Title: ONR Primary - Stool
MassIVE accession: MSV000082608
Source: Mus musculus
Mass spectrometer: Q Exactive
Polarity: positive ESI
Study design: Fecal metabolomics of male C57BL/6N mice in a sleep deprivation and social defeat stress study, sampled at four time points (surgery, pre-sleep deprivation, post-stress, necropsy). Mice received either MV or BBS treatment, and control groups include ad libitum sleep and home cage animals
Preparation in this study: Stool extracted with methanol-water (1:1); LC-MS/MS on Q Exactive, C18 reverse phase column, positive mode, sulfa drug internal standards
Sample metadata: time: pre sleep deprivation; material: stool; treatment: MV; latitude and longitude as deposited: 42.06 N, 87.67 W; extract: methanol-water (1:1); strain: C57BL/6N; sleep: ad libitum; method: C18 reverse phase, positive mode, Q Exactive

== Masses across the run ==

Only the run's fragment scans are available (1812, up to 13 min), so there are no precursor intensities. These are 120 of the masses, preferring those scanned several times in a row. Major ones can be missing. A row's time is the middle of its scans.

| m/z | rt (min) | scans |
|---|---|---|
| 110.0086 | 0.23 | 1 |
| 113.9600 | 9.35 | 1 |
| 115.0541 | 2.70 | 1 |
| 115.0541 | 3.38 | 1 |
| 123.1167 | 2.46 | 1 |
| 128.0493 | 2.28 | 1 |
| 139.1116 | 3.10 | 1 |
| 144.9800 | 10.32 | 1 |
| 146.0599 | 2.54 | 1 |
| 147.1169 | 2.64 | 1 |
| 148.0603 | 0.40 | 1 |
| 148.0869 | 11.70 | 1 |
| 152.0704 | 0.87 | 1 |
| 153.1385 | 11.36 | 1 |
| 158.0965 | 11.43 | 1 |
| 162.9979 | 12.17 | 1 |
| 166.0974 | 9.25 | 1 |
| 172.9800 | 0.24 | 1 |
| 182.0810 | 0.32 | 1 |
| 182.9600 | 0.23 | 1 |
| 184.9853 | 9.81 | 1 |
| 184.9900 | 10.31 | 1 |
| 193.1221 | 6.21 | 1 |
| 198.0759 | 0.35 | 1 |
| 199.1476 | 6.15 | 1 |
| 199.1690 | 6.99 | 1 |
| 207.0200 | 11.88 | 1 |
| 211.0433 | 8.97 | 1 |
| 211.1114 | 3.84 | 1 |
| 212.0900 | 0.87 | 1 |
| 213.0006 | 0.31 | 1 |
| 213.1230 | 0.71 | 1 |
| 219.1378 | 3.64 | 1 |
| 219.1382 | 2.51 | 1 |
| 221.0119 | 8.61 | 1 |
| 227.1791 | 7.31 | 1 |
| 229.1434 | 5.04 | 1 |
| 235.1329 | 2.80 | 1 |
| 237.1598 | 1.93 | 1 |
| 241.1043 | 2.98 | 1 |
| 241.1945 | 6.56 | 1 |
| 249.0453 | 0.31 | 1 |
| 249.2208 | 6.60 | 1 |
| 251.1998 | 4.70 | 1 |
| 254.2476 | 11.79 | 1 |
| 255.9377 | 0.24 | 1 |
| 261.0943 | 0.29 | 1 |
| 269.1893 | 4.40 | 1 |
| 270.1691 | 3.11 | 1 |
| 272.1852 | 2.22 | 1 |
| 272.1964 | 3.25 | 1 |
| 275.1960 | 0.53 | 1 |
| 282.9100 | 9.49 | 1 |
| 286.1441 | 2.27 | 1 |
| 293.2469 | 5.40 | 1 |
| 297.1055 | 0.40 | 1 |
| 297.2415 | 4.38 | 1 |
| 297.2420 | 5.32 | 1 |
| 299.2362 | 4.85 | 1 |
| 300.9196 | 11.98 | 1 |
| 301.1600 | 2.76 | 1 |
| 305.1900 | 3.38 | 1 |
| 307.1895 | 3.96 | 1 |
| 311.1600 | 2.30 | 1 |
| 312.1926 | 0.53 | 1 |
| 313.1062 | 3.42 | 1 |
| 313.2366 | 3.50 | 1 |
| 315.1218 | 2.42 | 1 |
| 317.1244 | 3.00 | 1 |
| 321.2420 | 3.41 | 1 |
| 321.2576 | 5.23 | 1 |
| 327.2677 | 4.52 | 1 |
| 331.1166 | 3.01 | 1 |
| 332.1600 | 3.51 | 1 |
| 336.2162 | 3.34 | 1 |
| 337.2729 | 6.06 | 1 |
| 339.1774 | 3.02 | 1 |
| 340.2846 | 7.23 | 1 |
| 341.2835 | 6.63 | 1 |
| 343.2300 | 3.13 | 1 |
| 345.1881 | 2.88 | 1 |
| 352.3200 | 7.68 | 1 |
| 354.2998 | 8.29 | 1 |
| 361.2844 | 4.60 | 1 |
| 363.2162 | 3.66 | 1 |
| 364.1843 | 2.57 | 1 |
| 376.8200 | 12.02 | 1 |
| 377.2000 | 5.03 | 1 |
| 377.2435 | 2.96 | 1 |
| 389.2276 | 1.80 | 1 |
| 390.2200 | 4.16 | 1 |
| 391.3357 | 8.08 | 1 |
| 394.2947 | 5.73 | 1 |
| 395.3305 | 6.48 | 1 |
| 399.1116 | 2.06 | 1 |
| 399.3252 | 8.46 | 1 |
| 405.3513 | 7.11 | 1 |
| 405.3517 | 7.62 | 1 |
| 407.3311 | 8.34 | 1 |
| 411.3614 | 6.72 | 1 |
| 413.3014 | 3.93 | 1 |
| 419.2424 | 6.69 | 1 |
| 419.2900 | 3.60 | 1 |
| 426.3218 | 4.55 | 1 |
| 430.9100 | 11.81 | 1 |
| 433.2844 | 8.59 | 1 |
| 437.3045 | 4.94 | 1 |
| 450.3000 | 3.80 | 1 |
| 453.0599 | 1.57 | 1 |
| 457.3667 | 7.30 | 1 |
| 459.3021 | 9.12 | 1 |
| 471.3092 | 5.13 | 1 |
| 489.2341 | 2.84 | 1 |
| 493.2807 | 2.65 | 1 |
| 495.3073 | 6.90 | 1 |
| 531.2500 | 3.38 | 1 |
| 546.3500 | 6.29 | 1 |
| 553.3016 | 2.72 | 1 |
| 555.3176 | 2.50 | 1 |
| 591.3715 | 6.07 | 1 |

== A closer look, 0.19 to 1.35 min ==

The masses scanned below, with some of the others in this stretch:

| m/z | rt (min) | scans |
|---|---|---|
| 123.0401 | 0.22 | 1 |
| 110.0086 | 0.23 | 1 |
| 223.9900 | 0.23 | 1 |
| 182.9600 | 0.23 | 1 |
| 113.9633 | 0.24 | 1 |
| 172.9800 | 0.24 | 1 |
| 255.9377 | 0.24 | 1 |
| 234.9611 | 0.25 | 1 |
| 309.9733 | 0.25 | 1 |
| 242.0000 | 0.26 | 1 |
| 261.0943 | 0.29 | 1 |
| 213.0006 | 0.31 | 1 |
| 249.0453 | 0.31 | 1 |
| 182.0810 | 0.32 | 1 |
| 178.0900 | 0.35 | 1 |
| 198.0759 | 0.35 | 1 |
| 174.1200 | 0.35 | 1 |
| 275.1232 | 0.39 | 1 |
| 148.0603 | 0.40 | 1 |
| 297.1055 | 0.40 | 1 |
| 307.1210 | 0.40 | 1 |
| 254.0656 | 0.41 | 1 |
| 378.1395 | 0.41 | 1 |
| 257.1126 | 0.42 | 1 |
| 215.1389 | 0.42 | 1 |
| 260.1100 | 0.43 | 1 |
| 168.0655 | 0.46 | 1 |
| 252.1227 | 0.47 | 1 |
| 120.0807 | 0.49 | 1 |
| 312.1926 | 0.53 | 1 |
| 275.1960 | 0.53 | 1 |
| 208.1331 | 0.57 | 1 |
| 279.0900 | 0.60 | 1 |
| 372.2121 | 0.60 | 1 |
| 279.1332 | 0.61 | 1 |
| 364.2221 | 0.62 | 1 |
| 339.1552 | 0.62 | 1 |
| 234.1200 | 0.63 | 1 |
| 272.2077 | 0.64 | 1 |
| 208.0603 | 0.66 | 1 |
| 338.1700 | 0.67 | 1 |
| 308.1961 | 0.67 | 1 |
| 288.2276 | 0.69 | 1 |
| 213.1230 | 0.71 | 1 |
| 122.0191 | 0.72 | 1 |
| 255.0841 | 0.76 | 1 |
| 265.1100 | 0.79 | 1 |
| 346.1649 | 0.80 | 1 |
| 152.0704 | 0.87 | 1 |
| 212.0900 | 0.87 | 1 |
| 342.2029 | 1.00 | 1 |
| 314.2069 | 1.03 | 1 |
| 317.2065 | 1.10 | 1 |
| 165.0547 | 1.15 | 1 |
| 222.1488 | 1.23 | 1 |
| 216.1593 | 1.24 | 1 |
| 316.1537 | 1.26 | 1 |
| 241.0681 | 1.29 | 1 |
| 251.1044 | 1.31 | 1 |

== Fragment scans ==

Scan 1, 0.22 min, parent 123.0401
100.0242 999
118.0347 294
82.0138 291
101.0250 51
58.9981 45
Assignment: Probably not a sample metabolite as such: magnesium adduct ion, MgC4H7N2O+. (p = 0.89)

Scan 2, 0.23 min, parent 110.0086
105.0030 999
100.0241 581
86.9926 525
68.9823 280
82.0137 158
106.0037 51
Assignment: Probably not a sample metabolite as such: magnesium adduct ion, MgC3H4NO2+. (p = 0.96)

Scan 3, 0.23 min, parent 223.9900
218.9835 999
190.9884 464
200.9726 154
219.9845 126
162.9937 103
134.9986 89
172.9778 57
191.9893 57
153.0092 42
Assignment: Likely metal adduct ion. (p = 0.58)

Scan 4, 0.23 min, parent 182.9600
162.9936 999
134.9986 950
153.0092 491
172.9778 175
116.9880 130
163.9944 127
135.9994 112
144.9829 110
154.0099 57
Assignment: Probably not a sample metabolite as such: calcium adduct ion, CaC6H2NO2Na+. (p = 0.59)

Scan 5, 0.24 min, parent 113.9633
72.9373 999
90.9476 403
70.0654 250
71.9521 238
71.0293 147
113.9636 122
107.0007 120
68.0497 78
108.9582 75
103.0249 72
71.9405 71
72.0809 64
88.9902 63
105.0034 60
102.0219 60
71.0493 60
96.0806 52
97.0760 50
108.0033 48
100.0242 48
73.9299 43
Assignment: Probably not a sample metabolite as such: iron adduct ion, FeC2H4NO+. (p = 0.97)

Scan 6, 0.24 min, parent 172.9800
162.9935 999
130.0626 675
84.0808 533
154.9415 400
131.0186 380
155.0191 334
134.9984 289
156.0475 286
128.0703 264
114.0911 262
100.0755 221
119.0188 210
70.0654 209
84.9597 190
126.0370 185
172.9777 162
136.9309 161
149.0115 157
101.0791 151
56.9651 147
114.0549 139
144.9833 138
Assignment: No annotation.

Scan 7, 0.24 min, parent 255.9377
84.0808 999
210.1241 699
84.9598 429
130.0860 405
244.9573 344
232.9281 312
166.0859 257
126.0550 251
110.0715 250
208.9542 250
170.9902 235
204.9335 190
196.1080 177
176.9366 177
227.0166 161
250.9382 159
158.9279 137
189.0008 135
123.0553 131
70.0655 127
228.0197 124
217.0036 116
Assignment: Likely inorganic or metal-containing ion. This scan alone may not settle the call. (p = 0.71)

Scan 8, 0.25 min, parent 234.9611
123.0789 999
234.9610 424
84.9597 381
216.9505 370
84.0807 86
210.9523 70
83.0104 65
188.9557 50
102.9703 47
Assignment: Likely inorganic or metal-containing ion. This scan alone may not settle the call. (p = 0.78)

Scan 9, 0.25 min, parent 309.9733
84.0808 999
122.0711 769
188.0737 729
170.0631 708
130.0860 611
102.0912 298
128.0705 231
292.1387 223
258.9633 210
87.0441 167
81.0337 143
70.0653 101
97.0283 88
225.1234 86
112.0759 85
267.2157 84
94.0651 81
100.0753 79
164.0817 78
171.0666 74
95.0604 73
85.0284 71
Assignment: Fragments with one fitting formula: 102.0912 C5H12NO+, 100.0753 C5H10NO+, 97.0283 C5H5O2+, 95.0604 C5H7N2+, 94.0651 C6H8N+, 87.0441 C4H7O2+, 85.0284 C4H5O2+, 84.0808 C5H10N+, 81.0337 C5H5O+, 70.0653 C4H8N+.

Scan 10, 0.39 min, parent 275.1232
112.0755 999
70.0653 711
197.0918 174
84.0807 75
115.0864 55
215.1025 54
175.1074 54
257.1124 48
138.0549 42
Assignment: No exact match. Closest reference: 2,5-Bis(acetylamino)pentanoic acid, CC(=O)NCCCC(NC(C)=O)C(=O)O ([M+H]+ 217.1183), shifted by +58.0055 (+C2H2O2). Formula C11H18N2O6, [M+H]+. The scaffold is a hypothesis.
Assigned peaks:
  70.0653 C4H8N+
  112.0755 C6H10NO+
  115.0864 C5H11N2O+
  175.1074 C7H15N2O3+
  197.0918 C9H13N2O3+ (C2H6O3 lost)
  215.1025 C9H15N2O4+ (C2H4O2 lost)
  257.1124 C11H17N2O5+ (H2O lost)

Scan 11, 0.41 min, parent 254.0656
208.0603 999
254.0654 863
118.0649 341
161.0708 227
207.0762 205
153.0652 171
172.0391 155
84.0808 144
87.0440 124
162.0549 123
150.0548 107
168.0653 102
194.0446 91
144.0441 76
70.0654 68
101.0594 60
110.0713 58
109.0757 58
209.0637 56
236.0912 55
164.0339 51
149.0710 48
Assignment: Likely formula C11H11NO6 ([M+H]+, ion C11H12NO6+). (p = 0.89).
Assigned peaks:
  70.0654 C4H8N+
  87.0440 C4H7O2+
  101.0594 C5H9O2+
  118.0649 C8H8N+
  144.0441 C9H6NO+
  150.0548 C8H8NO2+
  162.0549 C9H8NO2+ (C2H4O4 lost)
  164.0339 C8H6NO3+ (C3H6O3 lost)
  168.0653 C8H10NO3+ (C3H2O3 lost)
  172.0391 C10H6NO2+
  194.0446 C9H8NO4+ (C2H4O2 lost)
  208.0603 C10H10NO4+ (CH2O2 lost)
  254.0654 precursor

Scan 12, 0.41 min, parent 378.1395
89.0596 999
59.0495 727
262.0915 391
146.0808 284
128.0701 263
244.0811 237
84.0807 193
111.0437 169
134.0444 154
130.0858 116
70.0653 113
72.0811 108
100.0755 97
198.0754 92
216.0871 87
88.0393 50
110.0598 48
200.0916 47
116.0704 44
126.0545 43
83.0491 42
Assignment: Composition C15H24NO10+; not identified further. (p = 0.92). Likely class: Carboxylic acids and derivatives.
Assigned peaks:
  59.0495 C3H7O+
  70.0653 C4H8N+
  72.0811 C4H10N+
  83.0491 C5H7O+
  84.0807 C5H10N+
  88.0393 C3H6NO2+
  89.0596 C4H9O2+
  100.0755 C5H10NO+
  110.0598 C6H8NO+
  111.0437 C6H7O2+
  116.0704 C5H10NO2+
  126.0545 C6H8NO2+
  128.0701 C6H10NO2+
  130.0858 C6H12NO2+
  134.0444 C4H8NO4+
  146.0808 C6H12NO3+
  198.0754 C9H12NO4+
  200.0916 C9H14NO4+
  216.0871 C9H14NO5+
  244.0811 C10H14NO6+
  262.0915 C10H16NO7+

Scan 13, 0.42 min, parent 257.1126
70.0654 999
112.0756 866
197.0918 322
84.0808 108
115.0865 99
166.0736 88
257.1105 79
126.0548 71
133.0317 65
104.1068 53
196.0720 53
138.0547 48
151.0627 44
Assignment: Elutes with scan 10, and the two masses fit one molecule, C11H18N2O6, as [M+H]+ there and [M+H-H2O]+ here. So this ion is probably C11H17N2O5+.
Assigned peaks:
  70.0654 C4H8N+
  84.0808 C5H10N+
  104.1068 C5H14NO+
  112.0756 C6H10NO+
  115.0865 C5H11N2O+
  126.0548 C6H8NO2+
  138.0547 C7H8NO2+
  197.0918 C9H13N2O3+ (C2H4O2 lost)
  257.1105 precursor

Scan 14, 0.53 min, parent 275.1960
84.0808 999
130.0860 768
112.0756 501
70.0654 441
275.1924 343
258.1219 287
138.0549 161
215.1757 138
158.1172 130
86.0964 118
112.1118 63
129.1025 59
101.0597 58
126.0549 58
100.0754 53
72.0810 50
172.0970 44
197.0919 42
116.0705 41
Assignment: Likely formula C13H26N2O4 ([M+H]+, ion C13H27N2O4+). (p = 0.85). Likely class: Carboxylic acids and derivatives.
Assigned peaks:
  70.0654 C4H8N+
  72.0810 C4H10N+
  84.0808 C5H10N+
  86.0964 C5H12N+
  100.0754 C5H10NO+
  101.0597 C5H9O2+
  112.0756 C6H10NO+
  112.1118 C7H14N+
  116.0705 C5H10NO2+
  126.0549 C6H8NO2+
  129.1025 C6H13N2O+
  130.0860 C6H12NO2+
  138.0549 C7H8NO2+
  158.1172 C8H16NO2+
  172.0970 C8H14NO3+
  215.1757 C11H23N2O2+ (C2H4O2 lost)

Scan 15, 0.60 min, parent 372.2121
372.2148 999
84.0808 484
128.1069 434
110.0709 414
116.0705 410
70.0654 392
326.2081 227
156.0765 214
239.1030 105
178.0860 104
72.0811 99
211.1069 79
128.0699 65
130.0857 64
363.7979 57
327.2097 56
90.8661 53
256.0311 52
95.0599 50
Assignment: Composition C17H30N3O6+; not identified further. (p = 0.95). Likely class: Carboxylic acids and derivatives.
Assigned peaks:
  70.0654 C4H8N+
  72.0811 C4H10N+
  84.0808 C5H10N+
  95.0599 C5H7N2+
  110.0709 C5H8N3+
  116.0705 C5H10NO2+
  128.0699 C6H10NO2+
  128.1069 C7H14NO+
  130.0857 C6H12NO2+
  156.0765 C6H10N3O2+
  178.0860 C10H12NO2+
  211.1069 C10H15N2O3+
  239.1030 C11H15N2O4+
  326.2081 C16H28N3O4+ (CH2O2 lost)
  372.2148 precursor

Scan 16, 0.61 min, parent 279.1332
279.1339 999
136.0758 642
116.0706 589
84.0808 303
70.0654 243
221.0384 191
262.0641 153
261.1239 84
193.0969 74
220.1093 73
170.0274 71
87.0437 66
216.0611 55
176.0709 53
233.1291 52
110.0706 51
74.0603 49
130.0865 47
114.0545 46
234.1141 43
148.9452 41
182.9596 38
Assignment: Likely formula C14H18N2O4 ([M+H]+, ion C14H19N2O4+). (p = 0.98). Likely class: Carboxylic acids and derivatives.
Possible structures for C14H18N2O4 [M+H]+ (probability):
  tyrosyl-proline, NC(Cc1ccc(O)cc1)C(=O)N1CCCC1C(=O)O 27%
  none of these 73%
Assigned peaks:
  70.0654 C4H8N+
  74.0603 C3H8NO+
  84.0808 C5H10N+
  87.0437 C4H7O2+
  114.0545 C5H8NO2+
  116.0706 C5H10NO2+
  130.0865 C6H12NO2+
  136.0758 C8H10NO+
  176.0709 C10H10NO2+
  193.0969 C10H13N2O2+ (C4H6O2 lost)
  220.1093 C13H16O3+•
  233.1291 C13H17N2O2+ (CH2O2 lost)
  261.1239 C14H17N2O3+ (H2O lost)
  279.1339 precursor

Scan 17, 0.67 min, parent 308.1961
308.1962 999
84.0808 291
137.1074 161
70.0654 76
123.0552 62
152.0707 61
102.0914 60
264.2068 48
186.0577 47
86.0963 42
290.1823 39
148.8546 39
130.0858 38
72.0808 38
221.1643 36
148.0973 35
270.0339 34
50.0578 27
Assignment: Ion formula probably C16H26N3O3+. (p = 0.66).
Assigned peaks:
  70.0654 C4H8N+
  72.0808 C4H10N+
  84.0808 C5H10N+
  86.0963 C5H12N+
  102.0914 C5H12NO+
  123.0552 C6H7N2O+
  130.0858 C6H12NO2+
  137.1074 C8H13N2+
  148.0973 C6H14NO3+
  152.0707 C8H10NO2+
  221.1643 C13H21N2O+ (C3H5NO2 lost)
  264.2068 C15H26N3O+ (CO2 lost)
  308.1962 precursor

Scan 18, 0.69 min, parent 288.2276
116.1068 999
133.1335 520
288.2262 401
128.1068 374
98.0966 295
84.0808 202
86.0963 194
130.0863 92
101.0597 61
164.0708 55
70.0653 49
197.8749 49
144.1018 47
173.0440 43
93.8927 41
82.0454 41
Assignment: Likely formula C14H29N3O3 ([M+H]+, ion C14H30N3O3+). (p = 0.93). Likely class: Carboxylic acids and derivatives.
Assigned peaks:
  70.0653 C4H8N+
  84.0808 C5H10N+
  86.0963 C5H12N+
  98.0966 C6H12N+
  101.0597 C5H9O2+
  116.1068 C6H14NO+
  128.1068 C7H14NO+
  130.0863 C6H12NO2+
  133.1335 C6H17N2O+
  144.1018 C7H14NO2+
  288.2262 precursor

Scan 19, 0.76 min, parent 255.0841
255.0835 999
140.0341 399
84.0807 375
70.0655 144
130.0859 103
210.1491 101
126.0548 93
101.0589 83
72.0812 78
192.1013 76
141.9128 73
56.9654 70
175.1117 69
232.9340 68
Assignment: Fragments with one fitting formula: 126.0548 C6H8NO2+, 84.0807 C5H10N+, 72.0812 C4H10N+, 70.0655 C4H8N+.

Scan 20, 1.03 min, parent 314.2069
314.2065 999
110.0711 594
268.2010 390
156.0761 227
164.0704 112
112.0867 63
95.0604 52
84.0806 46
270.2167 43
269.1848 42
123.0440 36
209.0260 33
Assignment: Composition C15H28N3O4+; not identified further. (p = 0.99).
Assigned peaks:
  84.0806 C5H10N+
  95.0604 C5H7N2+
  110.0711 C5H8N3+
  112.0867 C5H10N3+
  123.0440 C7H7O2+
  156.0761 C6H10N3O2+
  164.0704 C9H10NO2+
  268.2010 C14H26N3O2+ (CH2O2 lost)
  269.1848 C14H25N2O3+ (CH3NO lost)
  270.2167 C14H28N3O2+ (CO2 lost)
  314.2065 precursor

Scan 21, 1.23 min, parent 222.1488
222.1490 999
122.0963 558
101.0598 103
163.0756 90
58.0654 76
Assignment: Composition C13H20NO2+; not identified further. (p = 0.97).
Assigned peaks:
  58.0654 C3H8N+
  101.0598 C5H9O2+
  122.0963 C8H12N+
  163.0756 C10H11O2+ (C3H9N lost)
  222.1490 precursor

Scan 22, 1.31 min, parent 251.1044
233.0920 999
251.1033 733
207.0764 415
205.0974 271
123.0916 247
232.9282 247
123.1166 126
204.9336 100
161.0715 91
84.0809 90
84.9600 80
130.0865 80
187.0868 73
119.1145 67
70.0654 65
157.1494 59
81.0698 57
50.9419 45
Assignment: Fragments with one fitting formula: 130.0865 C6H12NO2+, 123.1166 C9H15+, 123.0916 C7H11N2+, 84.0809 C5H10N+, 81.0698 C6H9+, 70.0654 C4H8N+.

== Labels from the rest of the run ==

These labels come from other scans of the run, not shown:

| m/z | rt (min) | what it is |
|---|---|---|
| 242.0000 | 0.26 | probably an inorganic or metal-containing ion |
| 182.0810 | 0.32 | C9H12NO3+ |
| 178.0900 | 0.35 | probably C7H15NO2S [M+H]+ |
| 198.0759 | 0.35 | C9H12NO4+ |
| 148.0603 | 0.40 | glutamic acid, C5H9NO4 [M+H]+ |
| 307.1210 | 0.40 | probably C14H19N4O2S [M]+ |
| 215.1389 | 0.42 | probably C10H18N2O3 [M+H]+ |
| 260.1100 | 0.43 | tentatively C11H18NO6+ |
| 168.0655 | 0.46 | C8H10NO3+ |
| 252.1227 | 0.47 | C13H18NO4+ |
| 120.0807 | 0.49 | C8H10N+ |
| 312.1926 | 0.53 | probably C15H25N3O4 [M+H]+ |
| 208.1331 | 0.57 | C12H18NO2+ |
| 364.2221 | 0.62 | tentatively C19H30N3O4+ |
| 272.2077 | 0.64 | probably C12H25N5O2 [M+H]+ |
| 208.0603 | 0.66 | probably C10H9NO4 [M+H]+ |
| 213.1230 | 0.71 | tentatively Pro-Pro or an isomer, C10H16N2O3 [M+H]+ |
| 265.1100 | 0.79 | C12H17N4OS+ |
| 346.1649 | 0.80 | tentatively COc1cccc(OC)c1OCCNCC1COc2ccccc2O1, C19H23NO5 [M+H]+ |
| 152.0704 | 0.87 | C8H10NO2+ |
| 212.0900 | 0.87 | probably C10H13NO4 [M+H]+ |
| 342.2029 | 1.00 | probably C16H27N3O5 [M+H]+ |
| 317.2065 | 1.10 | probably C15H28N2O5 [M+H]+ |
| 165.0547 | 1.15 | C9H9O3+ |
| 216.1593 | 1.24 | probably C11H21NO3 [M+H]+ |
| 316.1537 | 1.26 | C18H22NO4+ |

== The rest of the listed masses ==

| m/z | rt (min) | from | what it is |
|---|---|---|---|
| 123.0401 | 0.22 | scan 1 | probably a magnesium adduct ion |
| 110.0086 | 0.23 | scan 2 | probably a magnesium adduct ion |
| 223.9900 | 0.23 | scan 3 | probably a metal adduct ion |
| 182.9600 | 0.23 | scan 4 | probably a calcium adduct ion |
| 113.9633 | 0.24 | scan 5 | probably an iron adduct ion |
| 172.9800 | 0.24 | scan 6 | unknown |
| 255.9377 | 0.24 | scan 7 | probably an inorganic or metal-containing ion |
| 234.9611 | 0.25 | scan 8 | probably an inorganic or metal-containing ion |
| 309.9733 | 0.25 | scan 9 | unknown |
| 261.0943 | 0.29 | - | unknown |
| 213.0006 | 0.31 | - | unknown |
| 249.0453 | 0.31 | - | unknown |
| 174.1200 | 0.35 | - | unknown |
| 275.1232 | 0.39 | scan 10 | probably C11H18N2O6 [M+H]+ |
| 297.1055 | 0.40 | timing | probably [M+Na]+ of the molecule that gives 275.1232 (C11H18N2O6) |
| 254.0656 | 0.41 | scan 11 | probably C11H11NO6 [M+H]+ |
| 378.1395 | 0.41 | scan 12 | C15H24NO10+ |
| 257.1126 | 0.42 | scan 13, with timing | probably [M+H-H2O]+ of the molecule that gives 275.1232 (C11H18N2O6) |
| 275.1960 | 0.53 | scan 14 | probably C13H26N2O4 [M+H]+ |
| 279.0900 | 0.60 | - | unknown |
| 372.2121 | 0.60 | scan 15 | C17H30N3O6+ |
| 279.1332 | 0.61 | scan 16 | probably C14H18N2O4 [M+H]+ |
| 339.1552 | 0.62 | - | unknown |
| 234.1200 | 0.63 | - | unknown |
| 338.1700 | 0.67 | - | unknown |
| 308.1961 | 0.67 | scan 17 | tentatively C16H26N3O3+ |
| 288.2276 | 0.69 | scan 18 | probably C14H29N3O3 [M+H]+ |
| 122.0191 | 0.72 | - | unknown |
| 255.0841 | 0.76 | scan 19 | unknown |
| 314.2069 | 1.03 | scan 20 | C15H28N3O4+ |
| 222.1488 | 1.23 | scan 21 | C13H20NO2+ |
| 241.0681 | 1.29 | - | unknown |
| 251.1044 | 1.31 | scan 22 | unknown |

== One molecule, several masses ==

- At 0.39 min, 3 masses probably come from one molecule, C11H18N2O6: 275.1232 [M+H]+, 297.1055 [M+Na]+ and 257.1126 [M+H-H2O]+.